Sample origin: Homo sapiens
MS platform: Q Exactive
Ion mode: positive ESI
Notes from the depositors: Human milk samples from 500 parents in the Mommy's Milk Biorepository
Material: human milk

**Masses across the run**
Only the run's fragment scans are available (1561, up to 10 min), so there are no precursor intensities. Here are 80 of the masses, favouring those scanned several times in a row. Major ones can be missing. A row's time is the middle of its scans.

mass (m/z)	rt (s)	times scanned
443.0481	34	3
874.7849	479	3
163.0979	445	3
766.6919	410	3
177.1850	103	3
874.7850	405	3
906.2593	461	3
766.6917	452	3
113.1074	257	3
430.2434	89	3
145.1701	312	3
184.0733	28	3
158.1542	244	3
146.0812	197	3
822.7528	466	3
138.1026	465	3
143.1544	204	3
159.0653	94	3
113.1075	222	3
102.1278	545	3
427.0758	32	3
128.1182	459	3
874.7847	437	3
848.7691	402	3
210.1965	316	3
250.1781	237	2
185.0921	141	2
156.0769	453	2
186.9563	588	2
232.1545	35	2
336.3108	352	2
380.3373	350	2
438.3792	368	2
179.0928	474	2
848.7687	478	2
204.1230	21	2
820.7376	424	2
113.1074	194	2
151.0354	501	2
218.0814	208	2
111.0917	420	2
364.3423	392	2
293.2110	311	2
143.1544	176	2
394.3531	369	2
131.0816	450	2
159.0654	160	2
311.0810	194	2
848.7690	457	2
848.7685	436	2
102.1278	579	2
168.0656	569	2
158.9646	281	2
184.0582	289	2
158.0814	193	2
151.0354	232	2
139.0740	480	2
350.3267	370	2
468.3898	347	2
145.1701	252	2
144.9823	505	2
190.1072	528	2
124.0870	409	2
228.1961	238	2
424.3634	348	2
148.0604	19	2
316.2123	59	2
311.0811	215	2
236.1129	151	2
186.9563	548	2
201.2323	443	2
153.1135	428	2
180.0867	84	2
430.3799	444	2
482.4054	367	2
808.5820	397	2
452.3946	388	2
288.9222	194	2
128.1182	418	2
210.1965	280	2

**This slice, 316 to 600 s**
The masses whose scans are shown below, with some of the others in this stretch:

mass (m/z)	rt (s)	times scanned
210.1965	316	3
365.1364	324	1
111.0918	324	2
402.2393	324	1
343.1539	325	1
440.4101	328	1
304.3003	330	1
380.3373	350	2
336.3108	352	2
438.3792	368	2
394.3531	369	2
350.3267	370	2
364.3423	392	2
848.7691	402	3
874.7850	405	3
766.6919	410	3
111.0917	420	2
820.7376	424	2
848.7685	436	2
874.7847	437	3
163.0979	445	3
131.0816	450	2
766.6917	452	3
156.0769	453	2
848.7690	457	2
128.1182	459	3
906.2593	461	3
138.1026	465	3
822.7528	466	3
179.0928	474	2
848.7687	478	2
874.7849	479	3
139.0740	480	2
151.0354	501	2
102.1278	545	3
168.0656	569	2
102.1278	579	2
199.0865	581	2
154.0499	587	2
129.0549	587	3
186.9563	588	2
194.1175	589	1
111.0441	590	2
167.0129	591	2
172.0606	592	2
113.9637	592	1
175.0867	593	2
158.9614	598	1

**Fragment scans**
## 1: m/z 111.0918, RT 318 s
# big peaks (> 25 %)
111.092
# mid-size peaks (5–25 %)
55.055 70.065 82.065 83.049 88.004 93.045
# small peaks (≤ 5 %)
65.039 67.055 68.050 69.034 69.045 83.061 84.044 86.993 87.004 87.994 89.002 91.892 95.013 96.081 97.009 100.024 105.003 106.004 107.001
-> Composition C6H11N2+; not identified further.

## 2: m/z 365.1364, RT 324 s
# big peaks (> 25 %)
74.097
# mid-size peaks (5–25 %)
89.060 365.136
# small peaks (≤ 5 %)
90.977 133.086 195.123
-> Composition C20H22NaO5+; not identified further. This ion alone may not settle the call. Much of the strong signal is not assigned to this ion.

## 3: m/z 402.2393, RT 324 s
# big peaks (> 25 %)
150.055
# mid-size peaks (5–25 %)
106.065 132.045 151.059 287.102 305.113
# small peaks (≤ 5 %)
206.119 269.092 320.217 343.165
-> Ion C22H32N3O4+, likely [M+NH4]+ of C22H28N2O4; structure open. Estimated probability 0.83. Class: Benzene and substituted derivatives.
Possible structures for C22H28N2O4 [M+NH4]+ (probability):
  CC(C)OC(=O)Nc1ccc(Cc2ccc(NC(=O)OC(C)(C)C)cc2)cc1 (in silico) 0.17
  not listed 0.83

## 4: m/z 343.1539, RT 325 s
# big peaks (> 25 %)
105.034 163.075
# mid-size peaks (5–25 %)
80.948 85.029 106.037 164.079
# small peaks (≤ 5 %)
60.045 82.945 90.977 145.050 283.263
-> [M+H]+ of C20H22O5; best candidate, uncertain: Di(propylene glycol) dibenzoate, CC(COCC(C)OC(=O)c1ccccc1)OC(=O)c1ccccc1. Estimated probability 0.59. Class: Benzene and substituted derivatives.
Possible structures for C20H22O5 [M+H]+ (probability):
  Di(propylene glycol) dibenzoate, CC(COCC(C)OC(=O)c1ccccc1)OC(=O)c1ccccc1 0.59
  2-(2-benzoyloxypropoxy)propyl benzoate, CC(COC(=O)c1ccccc1)OCC(C)OC(=O)c1ccccc1 0.11
  3-(3-benzoyloxypropoxy)propyl benzoate, O=C(OCCCOCCCOC(=O)c1ccccc1)c1ccccc1 0.10
  2-(1-benzoyloxypropan-2-yloxy)propyl benzoate, CC(COC(=O)c1ccccc1)OC(C)COC(=O)c1ccccc1 0.09
  not listed 0.11

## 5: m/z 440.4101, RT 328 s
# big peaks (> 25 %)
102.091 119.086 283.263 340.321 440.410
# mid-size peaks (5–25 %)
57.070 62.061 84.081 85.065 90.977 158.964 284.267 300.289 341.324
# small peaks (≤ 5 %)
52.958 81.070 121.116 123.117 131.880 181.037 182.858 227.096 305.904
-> Ion C27H54NO3+, likely [M+H]+ of C27H53NO3; structure open. Estimated probability 0.86.

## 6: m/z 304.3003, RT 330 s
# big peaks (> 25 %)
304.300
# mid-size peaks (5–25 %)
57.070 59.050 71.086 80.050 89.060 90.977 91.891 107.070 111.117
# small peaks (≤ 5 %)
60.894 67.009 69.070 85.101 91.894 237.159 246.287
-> Composition C21H38N+; not identified further.

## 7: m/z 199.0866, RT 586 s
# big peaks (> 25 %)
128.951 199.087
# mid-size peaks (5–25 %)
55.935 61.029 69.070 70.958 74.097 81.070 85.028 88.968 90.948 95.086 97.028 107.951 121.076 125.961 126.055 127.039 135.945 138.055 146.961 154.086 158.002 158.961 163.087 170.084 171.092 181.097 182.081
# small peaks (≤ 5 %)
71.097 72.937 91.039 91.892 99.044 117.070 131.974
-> Ion C12H11N2O+, likely [M+H]+ of C12H10N2O; structure open.

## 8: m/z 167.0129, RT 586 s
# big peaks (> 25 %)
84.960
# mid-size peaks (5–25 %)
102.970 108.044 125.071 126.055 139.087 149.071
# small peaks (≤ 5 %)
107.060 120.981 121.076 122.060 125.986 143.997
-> Likely calcium adduct ion: CaC5H7N2O2+. Estimated probability 0.65.

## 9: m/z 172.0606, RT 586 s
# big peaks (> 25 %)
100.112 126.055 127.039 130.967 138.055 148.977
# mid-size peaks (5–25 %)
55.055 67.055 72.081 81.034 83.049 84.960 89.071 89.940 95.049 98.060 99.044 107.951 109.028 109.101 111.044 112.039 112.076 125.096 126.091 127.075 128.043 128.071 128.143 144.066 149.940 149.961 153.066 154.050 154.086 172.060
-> Composition C7H10NO4+; not identified further. This scan alone may not settle the call. Much of the strong signal is not assigned to this ion.

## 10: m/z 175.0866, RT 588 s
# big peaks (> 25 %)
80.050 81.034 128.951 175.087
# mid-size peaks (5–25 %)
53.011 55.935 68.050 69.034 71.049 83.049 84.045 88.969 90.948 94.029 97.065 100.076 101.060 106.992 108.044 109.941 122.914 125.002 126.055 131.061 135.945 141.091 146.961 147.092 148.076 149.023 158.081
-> Tentative composition C10H11N2O+. This scan alone may not settle the call. Estimated probability 0.80.

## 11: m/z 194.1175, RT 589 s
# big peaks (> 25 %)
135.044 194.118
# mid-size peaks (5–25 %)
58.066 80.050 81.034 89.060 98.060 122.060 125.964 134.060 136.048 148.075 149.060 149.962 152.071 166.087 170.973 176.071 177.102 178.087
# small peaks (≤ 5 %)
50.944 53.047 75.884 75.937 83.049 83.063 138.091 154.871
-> Ion C11H16NO2+, likely [M+H]+ of C11H15NO2; structure open. Estimated probability 0.85.
Possible structures (probability):
  isoproterenol, CC(C)NCC(O)c1ccc(O)c(O)c1 as [M+H-H2O]+ 0.17
  (4-carboxyphenyl)methyl-trimethylazanium, C[N+](C)(C)Cc1ccc(C(=O)O)cc1 as [M]+ 0.05
  not listed 0.78

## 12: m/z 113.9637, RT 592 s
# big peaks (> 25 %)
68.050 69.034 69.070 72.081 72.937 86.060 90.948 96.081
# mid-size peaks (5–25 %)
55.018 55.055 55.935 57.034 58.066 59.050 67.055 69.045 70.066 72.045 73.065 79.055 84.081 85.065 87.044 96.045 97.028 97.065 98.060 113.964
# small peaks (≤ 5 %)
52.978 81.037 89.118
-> Likely iron adduct ion: FeC2H4NO+. This scan alone may not settle the call. Estimated probability 0.95.

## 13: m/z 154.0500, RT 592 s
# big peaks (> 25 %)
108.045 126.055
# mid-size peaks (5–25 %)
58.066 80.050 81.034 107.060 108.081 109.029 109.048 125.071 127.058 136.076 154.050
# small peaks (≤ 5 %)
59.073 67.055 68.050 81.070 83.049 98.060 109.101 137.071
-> Ion C7H8NO3+, likely [M+H]+ of C7H7NO3; structure open. Estimated probability 0.81.

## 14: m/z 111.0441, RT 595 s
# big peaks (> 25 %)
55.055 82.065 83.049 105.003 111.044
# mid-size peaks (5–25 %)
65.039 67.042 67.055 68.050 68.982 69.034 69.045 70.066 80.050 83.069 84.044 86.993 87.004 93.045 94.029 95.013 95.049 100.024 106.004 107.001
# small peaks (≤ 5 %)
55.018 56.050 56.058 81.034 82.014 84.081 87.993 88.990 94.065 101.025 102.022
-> Ion C6H7O2+, likely [M+H]+ of C6H6O2; structure open.

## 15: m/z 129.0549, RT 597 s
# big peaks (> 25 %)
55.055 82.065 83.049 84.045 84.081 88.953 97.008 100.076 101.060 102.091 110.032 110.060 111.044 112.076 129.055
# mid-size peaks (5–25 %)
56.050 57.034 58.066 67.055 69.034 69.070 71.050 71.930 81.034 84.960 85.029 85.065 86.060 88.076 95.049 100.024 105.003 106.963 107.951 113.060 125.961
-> Losses from the precursor: H2O to 111.044, CO to 101.060, CH2O2 to 83.049, C2H2O3 to 55.055. Low-mass fragments fit 111.044 C6H7O2+, 101.060 C5H9O2+, 84.045 C4H6NO+, 83.049 C5H7O+, 57.034 C3H5O+. Often a marker: 84.045 (glutamate or glutamine fragment); isomers are possible.

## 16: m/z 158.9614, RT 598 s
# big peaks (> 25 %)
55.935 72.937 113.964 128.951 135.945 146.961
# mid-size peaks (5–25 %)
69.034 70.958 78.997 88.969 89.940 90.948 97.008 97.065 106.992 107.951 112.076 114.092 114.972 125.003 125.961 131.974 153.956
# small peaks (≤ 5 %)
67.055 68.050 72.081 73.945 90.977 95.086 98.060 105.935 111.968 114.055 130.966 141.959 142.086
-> Reads as salt cluster ion. Estimated probability 0.80.

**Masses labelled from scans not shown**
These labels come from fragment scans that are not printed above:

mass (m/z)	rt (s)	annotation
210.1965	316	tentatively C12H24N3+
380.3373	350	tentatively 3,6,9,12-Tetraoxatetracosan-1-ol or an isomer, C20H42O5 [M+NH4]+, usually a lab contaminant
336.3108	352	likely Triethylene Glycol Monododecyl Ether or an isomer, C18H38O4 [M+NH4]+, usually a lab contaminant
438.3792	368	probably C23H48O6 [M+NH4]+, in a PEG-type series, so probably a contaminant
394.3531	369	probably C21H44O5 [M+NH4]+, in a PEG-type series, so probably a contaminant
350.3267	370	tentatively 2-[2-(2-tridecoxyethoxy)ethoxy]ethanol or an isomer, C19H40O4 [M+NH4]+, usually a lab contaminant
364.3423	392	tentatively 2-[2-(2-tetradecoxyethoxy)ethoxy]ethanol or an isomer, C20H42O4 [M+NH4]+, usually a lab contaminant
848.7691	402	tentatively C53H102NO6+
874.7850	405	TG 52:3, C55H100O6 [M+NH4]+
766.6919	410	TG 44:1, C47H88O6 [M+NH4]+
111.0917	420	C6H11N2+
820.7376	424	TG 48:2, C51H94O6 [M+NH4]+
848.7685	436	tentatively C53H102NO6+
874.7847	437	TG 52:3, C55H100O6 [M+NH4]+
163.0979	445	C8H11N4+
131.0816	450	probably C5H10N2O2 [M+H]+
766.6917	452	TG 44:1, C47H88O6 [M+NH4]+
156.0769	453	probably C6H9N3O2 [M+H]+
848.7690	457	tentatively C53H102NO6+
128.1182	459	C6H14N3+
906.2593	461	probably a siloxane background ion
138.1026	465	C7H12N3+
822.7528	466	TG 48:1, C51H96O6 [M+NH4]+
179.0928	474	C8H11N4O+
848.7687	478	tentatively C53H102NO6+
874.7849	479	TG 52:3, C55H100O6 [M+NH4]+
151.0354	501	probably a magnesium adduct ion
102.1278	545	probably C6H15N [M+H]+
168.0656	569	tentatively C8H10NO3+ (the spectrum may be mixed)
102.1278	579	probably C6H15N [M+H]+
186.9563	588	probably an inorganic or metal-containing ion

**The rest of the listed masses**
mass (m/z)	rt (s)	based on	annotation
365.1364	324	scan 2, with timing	probably [M+Na]+ of the molecule that gives 343.1539 (tentatively Di(propylene glycol) dibenzoate), usually a lab contaminant
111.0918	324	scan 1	probably C6H11N2+
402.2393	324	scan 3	probably C22H28N2O4 [M+NH4]+
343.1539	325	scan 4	tentatively Di(propylene glycol) dibenzoate, C20H22O5 [M+H]+, usually a lab contaminant
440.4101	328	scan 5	probably C27H53NO3 [M+H]+
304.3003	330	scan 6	probably C21H38N+
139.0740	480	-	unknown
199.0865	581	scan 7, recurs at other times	probably C12H10N2O [M+H]+ (perhaps background, or a peak's tail)
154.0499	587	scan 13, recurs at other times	probably C7H7NO3 [M+H]+ (perhaps background, or a peak's tail)
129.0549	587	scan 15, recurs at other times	unknown (perhaps background, or a peak's tail)
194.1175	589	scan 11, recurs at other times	probably C11H15NO2 [M+H]+ (perhaps background, or a peak's tail)
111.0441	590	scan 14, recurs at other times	probably C6H6O2 [M+H]+ (perhaps background, or a peak's tail)
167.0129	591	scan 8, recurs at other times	probably a calcium adduct ion (perhaps background, or a peak's tail)
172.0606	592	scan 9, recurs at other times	probably C7H10NO4+ (the spectrum may be mixed) (perhaps background, or a peak's tail)
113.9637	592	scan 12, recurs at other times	probably an iron adduct ion (perhaps background, or a peak's tail)
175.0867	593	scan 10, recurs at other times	tentatively C10H11N2O+ (perhaps background, or a peak's tail)
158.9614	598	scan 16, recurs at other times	probably a salt cluster ion (perhaps background, or a peak's tail)

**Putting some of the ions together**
- At 325 s, 2 masses probably come from one molecule, tentatively Di(propylene glycol) dibenzoate (C20H22O5), usually a lab contaminant: 343.1539 [M+H]+ and 365.1364 [M+Na]+.